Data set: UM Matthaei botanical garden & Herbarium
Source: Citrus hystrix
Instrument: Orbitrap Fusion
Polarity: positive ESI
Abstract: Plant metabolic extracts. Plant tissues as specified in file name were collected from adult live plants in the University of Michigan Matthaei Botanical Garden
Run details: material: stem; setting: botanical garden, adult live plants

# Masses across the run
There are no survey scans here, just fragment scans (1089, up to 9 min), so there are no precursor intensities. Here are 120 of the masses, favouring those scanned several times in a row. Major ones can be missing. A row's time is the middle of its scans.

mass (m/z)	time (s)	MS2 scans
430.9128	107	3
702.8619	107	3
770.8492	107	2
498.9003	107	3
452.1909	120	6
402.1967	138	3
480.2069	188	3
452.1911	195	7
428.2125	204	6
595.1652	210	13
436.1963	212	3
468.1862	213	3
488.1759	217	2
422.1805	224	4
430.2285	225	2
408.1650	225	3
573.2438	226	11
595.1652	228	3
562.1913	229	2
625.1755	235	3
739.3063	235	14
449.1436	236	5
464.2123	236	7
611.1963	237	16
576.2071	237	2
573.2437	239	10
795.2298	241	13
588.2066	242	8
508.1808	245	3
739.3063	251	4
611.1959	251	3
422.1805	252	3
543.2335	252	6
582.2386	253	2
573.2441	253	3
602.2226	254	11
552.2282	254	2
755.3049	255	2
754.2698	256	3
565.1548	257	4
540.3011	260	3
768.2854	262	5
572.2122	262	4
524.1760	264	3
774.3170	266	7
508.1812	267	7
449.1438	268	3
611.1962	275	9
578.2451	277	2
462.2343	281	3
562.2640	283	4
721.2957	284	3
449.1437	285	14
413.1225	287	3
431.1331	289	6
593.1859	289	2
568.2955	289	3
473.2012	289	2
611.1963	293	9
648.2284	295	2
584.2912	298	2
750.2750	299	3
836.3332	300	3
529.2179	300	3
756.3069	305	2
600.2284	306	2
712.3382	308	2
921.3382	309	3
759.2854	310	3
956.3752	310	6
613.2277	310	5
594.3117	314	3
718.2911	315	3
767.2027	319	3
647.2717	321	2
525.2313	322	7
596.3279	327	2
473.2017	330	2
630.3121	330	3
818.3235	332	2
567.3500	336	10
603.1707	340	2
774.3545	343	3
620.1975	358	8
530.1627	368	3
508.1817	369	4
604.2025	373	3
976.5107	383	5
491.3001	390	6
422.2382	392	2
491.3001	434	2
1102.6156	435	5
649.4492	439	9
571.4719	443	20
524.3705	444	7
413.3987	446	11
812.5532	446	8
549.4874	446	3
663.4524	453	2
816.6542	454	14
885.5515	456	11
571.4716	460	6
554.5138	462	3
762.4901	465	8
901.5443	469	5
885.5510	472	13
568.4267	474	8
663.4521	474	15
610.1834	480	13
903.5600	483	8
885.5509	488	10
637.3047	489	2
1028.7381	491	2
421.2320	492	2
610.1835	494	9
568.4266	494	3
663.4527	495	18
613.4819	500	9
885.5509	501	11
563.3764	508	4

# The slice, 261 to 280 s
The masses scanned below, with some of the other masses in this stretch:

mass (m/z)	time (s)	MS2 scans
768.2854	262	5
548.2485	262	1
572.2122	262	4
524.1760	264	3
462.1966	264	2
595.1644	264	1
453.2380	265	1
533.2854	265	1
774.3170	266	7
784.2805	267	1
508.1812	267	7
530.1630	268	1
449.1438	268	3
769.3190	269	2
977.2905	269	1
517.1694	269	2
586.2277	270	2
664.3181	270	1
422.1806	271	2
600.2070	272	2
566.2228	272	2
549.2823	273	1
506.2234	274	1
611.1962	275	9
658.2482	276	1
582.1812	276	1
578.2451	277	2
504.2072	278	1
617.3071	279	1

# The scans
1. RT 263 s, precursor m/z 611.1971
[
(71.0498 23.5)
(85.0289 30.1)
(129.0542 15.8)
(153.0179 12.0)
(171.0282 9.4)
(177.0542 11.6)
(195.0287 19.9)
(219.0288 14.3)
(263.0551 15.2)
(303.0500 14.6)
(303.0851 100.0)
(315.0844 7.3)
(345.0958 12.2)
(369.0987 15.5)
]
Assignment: Neohesperidin, COc1ccc(C2CC(=O)c3c(O)cc(OC4OC(CO)C(O)C(O)C4OC4OC(C)C(O)C(O)C4O)cc3O2)cc1O or a close isomer (C28H34O15, [M+H]+). Estimated probability 0.98. Likely class: Flavonoids.
Annotated peaks: 345.0958 = C18H17O7+ | 303.0851 = C16H15O6+ | 303.0500 = C15H11O7+ | 263.0551 = C13H11O6+ | 219.0288 = C11H7O5+ | 195.0287 = C9H7O5+ | 177.0542 = C10H9O3+ | 171.0282 = C7H7O5+ | 153.0179 = C7H5O4+ | 129.0542 = C6H9O3+ | 85.0289 = C4H5O2+ | 71.0498 = C4H7O+

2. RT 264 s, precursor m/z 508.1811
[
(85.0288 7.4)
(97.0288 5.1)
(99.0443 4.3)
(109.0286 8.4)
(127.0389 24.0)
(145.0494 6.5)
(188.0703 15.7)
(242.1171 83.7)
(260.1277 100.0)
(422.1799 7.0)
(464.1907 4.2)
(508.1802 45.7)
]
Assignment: The ion is C24H30NO11+. Estimated probability 0.98. Likely class: Quinolines and derivatives.
Annotated peaks: 508.1802 = precursor | 464.1907 = C23H30NO9+ | 422.1799 = C21H28NO8+ | 260.1277 = C15H18NO3+ | 242.1171 = C15H16NO2+ | 188.0703 = C11H10NO2+ | 145.0494 = C6H9O4+ | 127.0389 = C6H7O3+ | 109.0286 = C6H5O2+ | 99.0443 = C5H7O2+ | 97.0288 = C5H5O2+ | 85.0288 = C4H5O2+

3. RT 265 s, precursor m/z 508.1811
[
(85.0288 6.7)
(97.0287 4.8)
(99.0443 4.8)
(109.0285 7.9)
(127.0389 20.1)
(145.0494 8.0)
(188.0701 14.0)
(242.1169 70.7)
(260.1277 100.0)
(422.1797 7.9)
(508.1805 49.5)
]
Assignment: The ion is C24H30NO11+. Estimated probability 0.98. Likely class: Quinolines and derivatives.
Annotated peaks: 508.1805 = precursor | 422.1797 = C21H28NO8+ | 260.1277 = C15H18NO3+ | 242.1169 = C15H16NO2+ | 188.0701 = C11H10NO2+ | 145.0494 = C6H9O4+ | 127.0389 = C6H7O3+ | 109.0285 = C6H5O2+ | 99.0443 = C5H7O2+ | 97.0287 = C5H5O2+ | 85.0288 = C4H5O2+

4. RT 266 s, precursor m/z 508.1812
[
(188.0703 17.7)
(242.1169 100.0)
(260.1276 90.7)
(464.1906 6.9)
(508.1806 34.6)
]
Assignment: Ion C24H30NO11+, likely [M+H]+ of C24H29NO11; structure open. Estimated probability 0.96. Likely class: Quinolines and derivatives.
Possible structures for C24H29NO11 [M+H]+ (probability): COc1c2c(nc3ccccc13)OC(C(C)(C)OC1OC(COC(=O)CC(=O)O)C(O)C(O)C1O)C2 (in silico) 0.09 | COc1c2c(nc3ccccc13)OC(C)(C)C(OC1OC(COC(=O)CC(=O)O)C(O)C(O)C1O)C2 (in silico) 0.06 | other 0.85
Annotated peaks: 508.1806 = precursor | 464.1906 = C23H30NO9+ | 260.1276 = C15H18NO3+ | 242.1169 = C15H16NO2+ | 188.0703 = C11H10NO2+

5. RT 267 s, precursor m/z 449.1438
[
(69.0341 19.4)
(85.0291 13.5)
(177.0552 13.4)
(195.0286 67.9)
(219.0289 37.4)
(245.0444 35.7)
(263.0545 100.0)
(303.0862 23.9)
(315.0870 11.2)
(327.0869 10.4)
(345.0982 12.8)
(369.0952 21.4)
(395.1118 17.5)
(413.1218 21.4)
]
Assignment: Ion C22H25O10+, likely [M+H]+ of C22H24O10; structure open. Estimated probability 0.99. Likely class: Flavonoids.
Annotated peaks: 413.1218 = C22H21O8+ | 395.1118 = C22H19O7+ | 369.0952 = C20H17O7+ | 327.0869 = C18H15O6+ | 315.0870 = C17H15O6+ | 303.0862 = C16H15O6+ | 263.0545 = C13H11O6+ | 245.0444 = C13H9O5+ | 219.0289 = C11H7O5+ | 195.0286 = C9H7O5+ | 177.0552 = C10H9O3+ | 85.0291 = C4H5O2+ | 69.0341 = C4H5O+

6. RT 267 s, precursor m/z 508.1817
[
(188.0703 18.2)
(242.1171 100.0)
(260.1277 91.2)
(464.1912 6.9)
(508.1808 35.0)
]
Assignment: Ion C24H30NO11+, likely [M+H]+ of C24H29NO11; structure open. Estimated probability 0.96. Likely class: Quinolines and derivatives.
Possible structures for C24H29NO11 [M+H]+ (probability): COc1c2c(nc3ccccc13)OC(C(C)(C)OC1OC(COC(=O)CC(=O)O)C(O)C(O)C1O)C2 (in silico) 0.09 | COc1c2c(nc3ccccc13)OC(C)(C)C(OC1OC(COC(=O)CC(=O)O)C(O)C(O)C1O)C2 (in silico) 0.06 | other 0.85
Annotated peaks: 508.1808 = precursor | 464.1912 = C23H30NO9+ | 260.1277 = C15H18NO3+ | 242.1171 = C15H16NO2+ | 188.0703 = C11H10NO2+

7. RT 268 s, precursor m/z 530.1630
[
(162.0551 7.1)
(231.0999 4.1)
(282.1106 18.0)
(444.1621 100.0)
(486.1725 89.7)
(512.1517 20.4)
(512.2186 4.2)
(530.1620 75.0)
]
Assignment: Comes out with scan 4, and together they fit one molecule, C24H29NO11, as [M+H]+ there and [M+Na]+ here. So this ion is probably C24H29NNaO11+.
Annotated peaks: 530.1620 = precursor | 512.1517 = C24H27NNaO10+ | 486.1725 = C23H29NNaO9+ | 444.1621 = C21H27NNaO8+ | 282.1106 = C15H17NNaO3+ | 162.0551 = C9H8NO2+

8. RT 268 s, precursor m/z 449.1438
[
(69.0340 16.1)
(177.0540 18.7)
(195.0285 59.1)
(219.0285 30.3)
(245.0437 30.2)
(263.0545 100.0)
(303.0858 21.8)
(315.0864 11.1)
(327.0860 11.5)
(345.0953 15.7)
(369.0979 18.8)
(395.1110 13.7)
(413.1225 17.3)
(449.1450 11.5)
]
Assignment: Ion C22H25O10+, likely [M+H]+ of C22H24O10; structure open. Estimated probability 0.99. Likely class: Flavonoids.
Annotated peaks: 449.1450 = precursor | 413.1225 = C22H21O8+ | 395.1110 = C22H19O7+ | 345.0953 = C18H17O7+ | 327.0860 = C18H15O6+ | 315.0864 = C17H15O6+ | 303.0858 = C16H15O6+ | 263.0545 = C13H11O6+ | 245.0437 = C13H9O5+ | 219.0285 = C11H7O5+ | 195.0285 = C9H7O5+ | 177.0540 = C10H9O3+ | 69.0340 = C4H5O+

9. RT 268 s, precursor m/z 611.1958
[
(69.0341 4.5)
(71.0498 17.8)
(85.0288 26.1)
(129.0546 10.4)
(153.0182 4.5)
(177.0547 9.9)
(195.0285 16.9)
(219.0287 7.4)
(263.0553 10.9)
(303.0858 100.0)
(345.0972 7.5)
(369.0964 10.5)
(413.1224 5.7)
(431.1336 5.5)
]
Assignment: Level 2: Neohesperidin | C28H34O15 | [M+H]+ | C1(O)C(OC2C(Oc3cc(O)c4c(c3)OC(c3ccc(OC)c(O)c3)CC4=O)OC(CO)C(O)C2O)OC(C)C(O)C1O The spectrum does not separate it from Hesperidin (COc1ccc(C2CC(=O)c3c(O)cc(OC4OC(COC5OC(C)C(O)C(O)C5O)C(O)C(O)C4O)cc3O2)cc1O). Belongs to Phenylpropanoids and polyketides / Flavonoids.
Annotated peaks: 431.1336 = C22H23O9+ | 413.1224 = C22H21O8+ | 369.0964 = C20H17O7+ | 345.0972 = C18H17O7+ | 303.0858 = C16H15O6+ | 263.0553 = C13H11O6+ | 219.0287 = C11H7O5+ | 195.0285 = C9H7O5+ | 177.0547 = C10H9O3+ | 153.0182 = C7H5O4+ | 129.0546 = C6H9O3+ | 85.0288 = C4H5O2+ | 71.0498 = C4H7O+ | 69.0341 = C4H5O+

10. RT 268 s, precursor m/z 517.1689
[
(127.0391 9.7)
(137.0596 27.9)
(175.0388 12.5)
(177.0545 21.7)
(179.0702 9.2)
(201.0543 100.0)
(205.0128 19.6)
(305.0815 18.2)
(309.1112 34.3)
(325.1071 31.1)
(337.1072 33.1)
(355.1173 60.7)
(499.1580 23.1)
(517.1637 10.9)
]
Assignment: The ion is C26H29O11+. Estimated probability 1.00.
Annotated peaks: 517.1637 = precursor | 499.1580 = C26H27O10+ | 355.1173 = C20H19O6+ | 337.1072 = C20H17O5+ | 325.1071 = C19H17O5+ | 309.1112 = C19H17O4+ | 305.0815 = C19H13O4+ | 201.0543 = C12H9O3+ | 179.0702 = C10H11O3+ | 177.0545 = C10H9O3+ | 175.0388 = C10H7O3+ | 137.0596 = C8H9O2+ | 127.0391 = C6H7O3+

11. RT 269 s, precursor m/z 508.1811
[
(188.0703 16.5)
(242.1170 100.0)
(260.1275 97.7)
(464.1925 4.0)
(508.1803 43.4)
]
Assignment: The ion is C24H30NO11+. Estimated probability 0.98.
Annotated peaks: 508.1803 = precursor | 464.1925 = C23H30NO9+ | 260.1275 = C15H18NO3+ | 242.1170 = C15H16NO2+ | 188.0703 = C11H10NO2+

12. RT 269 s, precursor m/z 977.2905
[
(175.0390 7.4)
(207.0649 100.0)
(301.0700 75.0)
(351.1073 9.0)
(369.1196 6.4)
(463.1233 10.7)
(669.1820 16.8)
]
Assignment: Ion C45H53O24+, likely [M+H]+ of C45H52O24; structure open. Estimated probability 0.98. Likely class: Flavonoids.
Possible structures for C45H52O24 [M+H]+ (probability): COc1cc(O)c2c(=O)c(OC3OC(COC4OC(C)C(O)C(O)C4O)C(O)C(O)C3OC3OC(COC(=O)C=Cc4cc(OC)c(O)c(OC)c4)C(O)C(O)C3O)c(-c3ccc(O)cc3)oc2c1 0.17 | COc1cc(O)c2c(=O)c(OC3OC(CO)C(O)C(O)C3OC3OC(C)C(O)C(O)C3O)c(-c3ccc(OC4OC(COC(=O)C=Cc5cc(OC)c(O)c(OC)c5)C(O)C(O)C4O)cc3)oc2c1 (in silico) 0.08 | COc1cc(O)c2c(=O)c(OC3OC(COC4OC(C)C(O)C(O)C4O)C(O)C(O)C3O)c(-c3ccc(OC4OC(COC(=O)C=Cc5cc(OC)c(O)c(OC)c5)C(O)C(O)C4O)cc3)oc2c1 (in silico) 0.04 | other 0.71
Annotated peaks: 669.1820 = C33H33O15+ | 463.1233 = C22H23O11+ | 351.1073 = C17H19O8+ | 301.0700 = C16H13O6+ | 207.0649 = C11H11O4+ | 175.0390 = C10H7O3+

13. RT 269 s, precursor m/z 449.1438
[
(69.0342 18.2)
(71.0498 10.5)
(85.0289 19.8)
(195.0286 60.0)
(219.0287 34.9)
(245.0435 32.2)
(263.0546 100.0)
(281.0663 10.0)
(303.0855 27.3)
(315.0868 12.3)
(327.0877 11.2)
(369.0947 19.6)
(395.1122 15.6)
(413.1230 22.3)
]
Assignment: Ion C22H25O10+, likely [M+H]+ of C22H24O10; structure open. Estimated probability 0.99.
Annotated peaks: 413.1230 = C22H21O8+ | 395.1122 = C22H19O7+ | 315.0868 = C17H15O6+ | 303.0855 = C16H15O6+ | 263.0546 = C13H11O6+ | 245.0435 = C13H9O5+ | 219.0287 = C11H7O5+ | 195.0286 = C9H7O5+ | 85.0289 = C4H5O2+ | 71.0498 = C4H7O+ | 69.0342 = C4H5O+

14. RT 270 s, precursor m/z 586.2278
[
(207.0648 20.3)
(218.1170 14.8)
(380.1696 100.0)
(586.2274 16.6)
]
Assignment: Best ion formula, uncertain: C27H38NO13+. What was isolated is the M+2 isotope of that ion. Estimated probability 0.56.

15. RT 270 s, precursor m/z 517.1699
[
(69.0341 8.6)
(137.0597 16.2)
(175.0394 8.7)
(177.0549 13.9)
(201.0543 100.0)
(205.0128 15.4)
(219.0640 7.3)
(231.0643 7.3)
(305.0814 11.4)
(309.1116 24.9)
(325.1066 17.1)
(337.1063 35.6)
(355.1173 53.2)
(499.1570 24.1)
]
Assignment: The ion is C26H29O11+. Estimated probability 1.00.
Annotated peaks: 355.1173 = C20H19O6+ | 337.1063 = C20H17O5+ | 325.1066 = C19H17O5+ | 309.1116 = C19H17O4+ | 305.0814 = C19H13O4+ | 231.0643 = C13H11O4+ | 219.0640 = C12H11O4+ | 201.0543 = C12H9O3+ | 177.0549 = C10H9O3+ | 175.0394 = C10H7O3+ | 137.0597 = C8H9O2+ | 69.0341 = C4H5O+

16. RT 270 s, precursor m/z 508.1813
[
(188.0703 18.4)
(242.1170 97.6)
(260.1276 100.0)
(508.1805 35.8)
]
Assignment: The ion is C24H30NO11+. Estimated probability 0.98. Likely class: Quinolines and derivatives.
Annotated peaks: 508.1805 = precursor | 260.1276 = C15H18NO3+ | 242.1170 = C15H16NO2+ | 188.0703 = C11H10NO2+

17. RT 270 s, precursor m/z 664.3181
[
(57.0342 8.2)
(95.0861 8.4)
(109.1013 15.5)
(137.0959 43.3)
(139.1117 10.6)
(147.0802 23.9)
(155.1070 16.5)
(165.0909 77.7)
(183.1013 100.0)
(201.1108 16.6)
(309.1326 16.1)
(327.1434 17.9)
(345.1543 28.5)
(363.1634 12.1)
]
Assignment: Small ions: 155.1070 C9H15O2+, 139.1117 C9H15O+, 137.0959 C9H13O+, 109.1013 C8H13+. Formula candidates: C30H50NO15+ 0.31. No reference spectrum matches.

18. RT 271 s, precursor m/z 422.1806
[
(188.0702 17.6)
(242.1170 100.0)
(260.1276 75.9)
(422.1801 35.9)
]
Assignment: Ion C21H28NO8+, likely [M+H]+ of C21H27NO8; structure open. Estimated probability 0.94. Likely class: Quinolines and derivatives.
Annotated peaks: 422.1801 = precursor | 260.1276 = C15H18NO3+ | 242.1170 = C15H16NO2+ | 188.0702 = C11H10NO2+

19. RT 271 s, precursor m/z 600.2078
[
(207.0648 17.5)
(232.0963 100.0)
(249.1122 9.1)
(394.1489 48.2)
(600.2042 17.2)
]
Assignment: Formula candidates: C30H34NO12+ 0.60. If C30H34NO12+: fragment formulas: 394.1489 C19H24NO8+, 249.1122 C14H17O4+, 232.0963 C13H14NO3+, 207.0648 C11H11O4+. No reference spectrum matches.

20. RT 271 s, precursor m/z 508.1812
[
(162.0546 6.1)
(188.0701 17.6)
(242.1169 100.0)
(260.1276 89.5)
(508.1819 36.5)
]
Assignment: The ion is C24H30NO11+. Estimated probability 0.98. Likely class: Quinolines and derivatives.
Annotated peaks: 508.1819 = precursor | 260.1276 = C15H18NO3+ | 242.1169 = C15H16NO2+ | 188.0701 = C11H10NO2+ | 162.0546 = C9H8NO2+

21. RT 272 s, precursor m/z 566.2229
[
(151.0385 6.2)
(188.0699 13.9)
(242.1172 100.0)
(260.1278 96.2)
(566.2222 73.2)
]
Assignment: The ion is C27H36NO12+. Estimated probability 0.93.
Annotated peaks: 566.2222 = precursor | 260.1278 = C15H18NO3+ | 242.1172 = C15H16NO2+ | 188.0699 = C11H10NO2+ | 151.0385 = C8H7O3+

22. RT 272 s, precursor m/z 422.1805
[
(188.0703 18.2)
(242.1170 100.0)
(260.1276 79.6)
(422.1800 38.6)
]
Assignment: Ion C21H28NO8+, likely [M+H]+ of C21H27NO8; structure open. Estimated probability 0.94. Likely class: Quinolines and derivatives.
Annotated peaks: 422.1800 = precursor | 260.1276 = C15H18NO3+ | 242.1170 = C15H16NO2+ | 188.0703 = C11H10NO2+

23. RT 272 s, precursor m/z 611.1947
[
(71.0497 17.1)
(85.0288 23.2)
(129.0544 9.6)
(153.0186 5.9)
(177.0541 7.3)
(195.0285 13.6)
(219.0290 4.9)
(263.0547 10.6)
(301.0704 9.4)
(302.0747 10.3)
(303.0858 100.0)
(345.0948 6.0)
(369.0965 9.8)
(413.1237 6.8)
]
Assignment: Tentatively Hesperidin, COc1ccc(C2CC(=O)c3c(O)cc(OC4OC(COC5OC(C)C(O)C(O)C5O)C(O)C(O)C4O)cc3O2)cc1O or a related isomer (C28H34O15, [M+H]+). Estimated probability 0.50. Likely class: Flavonoids.
Annotated peaks: 413.1237 = C22H21O8+ | 369.0965 = C20H17O7+ | 303.0858 = C16H15O6+ | 301.0704 = C16H13O6+ | 263.0547 = C13H11O6+ | 219.0290 = C11H7O5+ | 195.0285 = C9H7O5+ | 177.0541 = C10H9O3+ | 153.0186 = C7H5O4+ | 129.0544 = C6H9O3+ | 85.0288 = C4H5O2+ | 71.0497 = C4H7O+

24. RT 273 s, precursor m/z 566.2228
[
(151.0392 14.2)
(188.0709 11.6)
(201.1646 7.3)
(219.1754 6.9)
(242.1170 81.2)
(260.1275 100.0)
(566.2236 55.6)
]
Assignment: The ion is C27H36NO12+. Estimated probability 0.93.
Annotated peaks: 566.2236 = precursor | 260.1275 = C15H18NO3+ | 242.1170 = C15H16NO2+ | 201.1646 = C15H21+ | 188.0709 = C11H10NO2+ | 151.0392 = C8H7O3+

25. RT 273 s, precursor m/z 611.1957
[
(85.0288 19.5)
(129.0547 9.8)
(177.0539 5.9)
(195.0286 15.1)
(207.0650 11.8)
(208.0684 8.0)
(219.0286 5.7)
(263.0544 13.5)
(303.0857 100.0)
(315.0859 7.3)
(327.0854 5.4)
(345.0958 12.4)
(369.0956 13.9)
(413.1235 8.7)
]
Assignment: Neohesperidin, COc1ccc(C2CC(=O)c3c(O)cc(OC4OC(CO)C(O)C(O)C4OC4OC(C)C(O)C(O)C4O)cc3O2)cc1O or a close isomer (C28H34O15, [M+H]+). Estimated probability 0.97.
Annotated peaks: 413.1235 = C22H21O8+ | 369.0956 = C20H17O7+ | 345.0958 = C18H17O7+ | 327.0854 = C18H15O6+ | 315.0859 = C17H15O6+ | 303.0857 = C16H15O6+ | 263.0544 = C13H11O6+ | 219.0286 = C11H7O5+ | 207.0650 = C11H11O4+ | 195.0286 = C9H7O5+ | 177.0539 = C10H9O3+ | 129.0547 = C6H9O3+ | 85.0288 = C4H5O2+

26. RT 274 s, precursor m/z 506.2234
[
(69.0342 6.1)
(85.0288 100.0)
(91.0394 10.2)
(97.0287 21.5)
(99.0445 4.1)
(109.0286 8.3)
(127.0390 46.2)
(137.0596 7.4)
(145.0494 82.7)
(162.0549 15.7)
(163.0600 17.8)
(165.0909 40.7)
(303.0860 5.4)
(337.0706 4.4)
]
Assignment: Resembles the [M+NH4]+ spectrum of Glucopyranoside, 2-hydroxy-4-(2-propen-1-yl)phenyl 6-O-beta-D-glucopyranosyl- (CC=Cc1ccc(OC2OC(COC3OC(CO)C(O)C(O)C3O)C(O)C(O)C2O)c(O)c1, m/z 492.2076); the precursor differs by +CH2. (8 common, 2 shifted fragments) That gives C22H32O12 ([M+NH4]+). Likely change: one more CH2 (methylated form or homolog). The formula is firmer than the structure.
Annotated peaks: 165.0909 = C10H13O2+ | 163.0600 = C6H11O5+ | 145.0494 = C6H9O4+ | 137.0596 = C8H9O2+ | 127.0390 = C6H7O3+ | 109.0286 = C6H5O2+ | 99.0445 = C5H7O2+ | 97.0287 = C5H5O2+ | 91.0394 = C3H7O3+ | 85.0288 = C4H5O2+

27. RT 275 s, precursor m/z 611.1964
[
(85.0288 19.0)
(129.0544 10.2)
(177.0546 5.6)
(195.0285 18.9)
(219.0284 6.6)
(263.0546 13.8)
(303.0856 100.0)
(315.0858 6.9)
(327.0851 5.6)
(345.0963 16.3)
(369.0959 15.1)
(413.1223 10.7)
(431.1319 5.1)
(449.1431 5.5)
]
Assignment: Neohesperidin, COc1ccc(C2CC(=O)c3c(O)cc(OC4OC(CO)C(O)C(O)C4OC4OC(C)C(O)C(O)C4O)cc3O2)cc1O or a close isomer (C28H34O15, [M+H]+). Estimated probability 0.98. Likely class: Flavonoids.
Annotated peaks: 449.1431 = C22H25O10+ | 431.1319 = C22H23O9+ | 413.1223 = C22H21O8+ | 369.0959 = C20H17O7+ | 345.0963 = C18H17O7+ | 327.0851 = C18H15O6+ | 315.0858 = C17H15O6+ | 303.0856 = C16H15O6+ | 263.0546 = C13H11O6+ | 219.0284 = C11H7O5+ | 195.0285 = C9H7O5+ | 177.0546 = C10H9O3+ | 129.0544 = C6H9O3+ | 85.0288 = C4H5O2+

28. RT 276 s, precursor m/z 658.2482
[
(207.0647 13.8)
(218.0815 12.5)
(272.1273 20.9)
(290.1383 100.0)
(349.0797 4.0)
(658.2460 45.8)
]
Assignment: Formula candidates: C33H40NO13+ 0.44. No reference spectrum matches.

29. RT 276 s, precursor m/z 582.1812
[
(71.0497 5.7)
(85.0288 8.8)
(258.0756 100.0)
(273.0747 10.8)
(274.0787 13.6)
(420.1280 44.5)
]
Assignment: Best ion formula, uncertain: C26H32NO14+. Estimated probability 0.87.
Annotated peaks: 420.1280 = C20H22NO9+ | 273.0747 = C15H13O5+ | 258.0756 = C14H12NO4+ | 85.0288 = C4H5O2+ | 71.0497 = C4H7O+

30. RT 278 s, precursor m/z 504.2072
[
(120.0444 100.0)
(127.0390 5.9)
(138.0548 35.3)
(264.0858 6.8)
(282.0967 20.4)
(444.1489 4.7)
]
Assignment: Best ion formula, uncertain: C22H34NO12+. Estimated probability 0.51.
Annotated peaks: 444.1489 = C19H26NO11+ | 282.0967 = C13H16NO6+ | 264.0858 = C13H14NO5+ | 138.0548 = C7H8NO2+ | 127.0390 = C6H7O3+ | 120.0444 = C7H6NO+

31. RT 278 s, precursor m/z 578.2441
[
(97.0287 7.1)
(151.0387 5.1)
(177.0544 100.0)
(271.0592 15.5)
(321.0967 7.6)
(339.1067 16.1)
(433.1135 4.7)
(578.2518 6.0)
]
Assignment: Ion C25H40NO14+, likely [M+NH4]+ of C25H36O14; structure open. A better scan would help confirm this. Estimated probability 0.78.
Annotated peaks: 339.1067 = C16H19O8+ | 271.0592 = C15H11O5+ | 177.0544 = C10H9O3+ | 151.0387 = C8H7O3+ | 97.0287 = C5H5O2+

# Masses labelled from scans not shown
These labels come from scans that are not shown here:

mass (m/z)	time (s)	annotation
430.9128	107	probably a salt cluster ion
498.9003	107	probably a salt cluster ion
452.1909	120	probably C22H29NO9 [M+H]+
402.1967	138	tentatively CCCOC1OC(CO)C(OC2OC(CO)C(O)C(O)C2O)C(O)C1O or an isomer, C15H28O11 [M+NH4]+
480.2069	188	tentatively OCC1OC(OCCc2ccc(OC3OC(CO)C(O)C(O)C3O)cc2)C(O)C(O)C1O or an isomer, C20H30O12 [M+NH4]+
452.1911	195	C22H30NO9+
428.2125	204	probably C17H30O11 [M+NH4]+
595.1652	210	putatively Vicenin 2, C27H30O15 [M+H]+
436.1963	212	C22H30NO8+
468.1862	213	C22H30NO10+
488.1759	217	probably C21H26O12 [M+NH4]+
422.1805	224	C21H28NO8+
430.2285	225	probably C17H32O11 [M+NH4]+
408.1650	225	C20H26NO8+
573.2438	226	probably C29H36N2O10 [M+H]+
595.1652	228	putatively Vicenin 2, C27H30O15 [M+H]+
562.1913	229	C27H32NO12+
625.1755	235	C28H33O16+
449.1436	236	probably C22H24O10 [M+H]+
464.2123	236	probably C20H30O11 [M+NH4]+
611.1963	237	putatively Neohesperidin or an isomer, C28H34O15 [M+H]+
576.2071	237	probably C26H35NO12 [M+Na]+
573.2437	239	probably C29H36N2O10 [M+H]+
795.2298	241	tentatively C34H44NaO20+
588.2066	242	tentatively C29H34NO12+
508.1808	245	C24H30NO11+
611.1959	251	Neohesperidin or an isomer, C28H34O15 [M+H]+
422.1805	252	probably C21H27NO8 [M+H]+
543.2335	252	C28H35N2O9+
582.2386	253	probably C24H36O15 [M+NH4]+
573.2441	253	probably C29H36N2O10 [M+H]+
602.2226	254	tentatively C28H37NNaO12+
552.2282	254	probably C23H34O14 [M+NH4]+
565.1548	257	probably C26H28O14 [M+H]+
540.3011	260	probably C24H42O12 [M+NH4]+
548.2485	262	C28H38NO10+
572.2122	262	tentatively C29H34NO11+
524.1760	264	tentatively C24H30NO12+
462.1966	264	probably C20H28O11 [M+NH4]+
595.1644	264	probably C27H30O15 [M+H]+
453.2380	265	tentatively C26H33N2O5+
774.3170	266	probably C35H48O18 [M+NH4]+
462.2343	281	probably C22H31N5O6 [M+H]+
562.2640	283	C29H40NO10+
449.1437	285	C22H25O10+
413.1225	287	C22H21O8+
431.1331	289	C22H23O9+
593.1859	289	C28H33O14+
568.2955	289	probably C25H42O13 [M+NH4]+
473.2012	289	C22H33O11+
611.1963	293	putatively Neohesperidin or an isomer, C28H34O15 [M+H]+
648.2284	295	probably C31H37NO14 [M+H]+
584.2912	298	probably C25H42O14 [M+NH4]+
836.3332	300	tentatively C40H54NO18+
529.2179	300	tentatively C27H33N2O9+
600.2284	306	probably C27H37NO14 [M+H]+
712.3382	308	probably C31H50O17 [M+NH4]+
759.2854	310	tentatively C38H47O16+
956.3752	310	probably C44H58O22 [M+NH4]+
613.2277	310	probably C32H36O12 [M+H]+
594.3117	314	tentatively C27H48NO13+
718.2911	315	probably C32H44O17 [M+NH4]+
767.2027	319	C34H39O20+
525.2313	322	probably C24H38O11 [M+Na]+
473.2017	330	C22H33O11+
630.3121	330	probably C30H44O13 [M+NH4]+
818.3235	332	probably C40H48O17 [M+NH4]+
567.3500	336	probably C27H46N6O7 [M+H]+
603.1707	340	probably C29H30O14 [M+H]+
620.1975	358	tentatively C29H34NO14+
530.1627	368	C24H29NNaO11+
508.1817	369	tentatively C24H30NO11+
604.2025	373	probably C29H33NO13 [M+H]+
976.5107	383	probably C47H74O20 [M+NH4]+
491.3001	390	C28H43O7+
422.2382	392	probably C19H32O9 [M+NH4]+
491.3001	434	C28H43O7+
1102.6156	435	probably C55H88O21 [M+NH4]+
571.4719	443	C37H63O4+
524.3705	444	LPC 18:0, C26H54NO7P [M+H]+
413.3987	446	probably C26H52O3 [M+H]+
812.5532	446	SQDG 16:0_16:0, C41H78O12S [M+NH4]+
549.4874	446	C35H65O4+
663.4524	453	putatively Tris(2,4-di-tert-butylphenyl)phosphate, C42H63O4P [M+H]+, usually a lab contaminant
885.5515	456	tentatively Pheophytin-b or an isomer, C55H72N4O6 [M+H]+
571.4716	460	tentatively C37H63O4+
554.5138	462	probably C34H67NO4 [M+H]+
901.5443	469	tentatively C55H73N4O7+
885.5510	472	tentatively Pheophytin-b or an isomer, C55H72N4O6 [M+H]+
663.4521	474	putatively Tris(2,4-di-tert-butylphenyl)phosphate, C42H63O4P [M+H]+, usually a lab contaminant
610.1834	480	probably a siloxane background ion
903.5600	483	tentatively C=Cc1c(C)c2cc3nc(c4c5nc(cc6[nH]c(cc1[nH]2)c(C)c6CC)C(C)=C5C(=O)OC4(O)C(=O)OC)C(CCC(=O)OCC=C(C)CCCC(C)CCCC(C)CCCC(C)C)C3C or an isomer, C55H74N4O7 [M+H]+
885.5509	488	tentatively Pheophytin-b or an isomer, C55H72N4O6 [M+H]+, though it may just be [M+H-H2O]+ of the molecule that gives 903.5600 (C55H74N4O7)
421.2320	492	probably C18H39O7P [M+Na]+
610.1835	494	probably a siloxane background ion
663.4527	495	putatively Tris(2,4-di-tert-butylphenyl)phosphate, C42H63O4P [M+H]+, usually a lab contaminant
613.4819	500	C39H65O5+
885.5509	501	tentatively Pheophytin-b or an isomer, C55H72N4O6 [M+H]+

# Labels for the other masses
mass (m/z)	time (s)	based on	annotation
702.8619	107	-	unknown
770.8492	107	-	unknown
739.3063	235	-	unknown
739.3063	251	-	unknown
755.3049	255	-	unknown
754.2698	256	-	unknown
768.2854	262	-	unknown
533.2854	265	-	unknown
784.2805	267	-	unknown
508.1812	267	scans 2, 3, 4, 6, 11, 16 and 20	probably C24H29NO11 [M+H]+
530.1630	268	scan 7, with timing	probably [M+Na]+ of the molecule that gives 508.1812 (C24H29NO11)
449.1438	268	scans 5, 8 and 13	probably C22H24O10 [M+H]+
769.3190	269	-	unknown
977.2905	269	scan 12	probably C45H52O24 [M+H]+
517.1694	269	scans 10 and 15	C26H29O11+
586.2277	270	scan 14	perhaps an isotope peak of C27H38NO13+
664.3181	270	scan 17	unknown
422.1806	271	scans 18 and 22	probably C21H27NO8 [M+H]+
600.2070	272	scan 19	unknown
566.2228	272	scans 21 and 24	C27H36NO12+
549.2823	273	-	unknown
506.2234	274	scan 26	probably C22H32O12 [M+NH4]+
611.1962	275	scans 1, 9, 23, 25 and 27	Neohesperidin or an isomer, C28H34O15 [M+H]+
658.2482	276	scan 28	unknown
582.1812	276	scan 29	tentatively C26H32NO14+
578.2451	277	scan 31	probably C25H36O14 [M+NH4]+
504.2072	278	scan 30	tentatively C22H34NO12+
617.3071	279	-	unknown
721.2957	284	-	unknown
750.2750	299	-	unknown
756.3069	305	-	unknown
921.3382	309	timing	probably [M+H-H2O]+ of the molecule that gives 956.3752 (C44H58O22)
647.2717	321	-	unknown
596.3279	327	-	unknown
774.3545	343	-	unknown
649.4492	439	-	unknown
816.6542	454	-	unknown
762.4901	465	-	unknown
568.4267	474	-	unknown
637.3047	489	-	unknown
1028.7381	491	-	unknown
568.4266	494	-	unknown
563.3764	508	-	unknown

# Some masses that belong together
- At 267 s, 2 masses probably come from one molecule, C24H29NO11: 508.1812 [M+H]+ and 530.1630 [M+Na]+.
- At 310 s, 2 masses probably come from one molecule, C44H58O22: 956.3752 [M+NH4]+ and 921.3382 [M+H-H2O]+.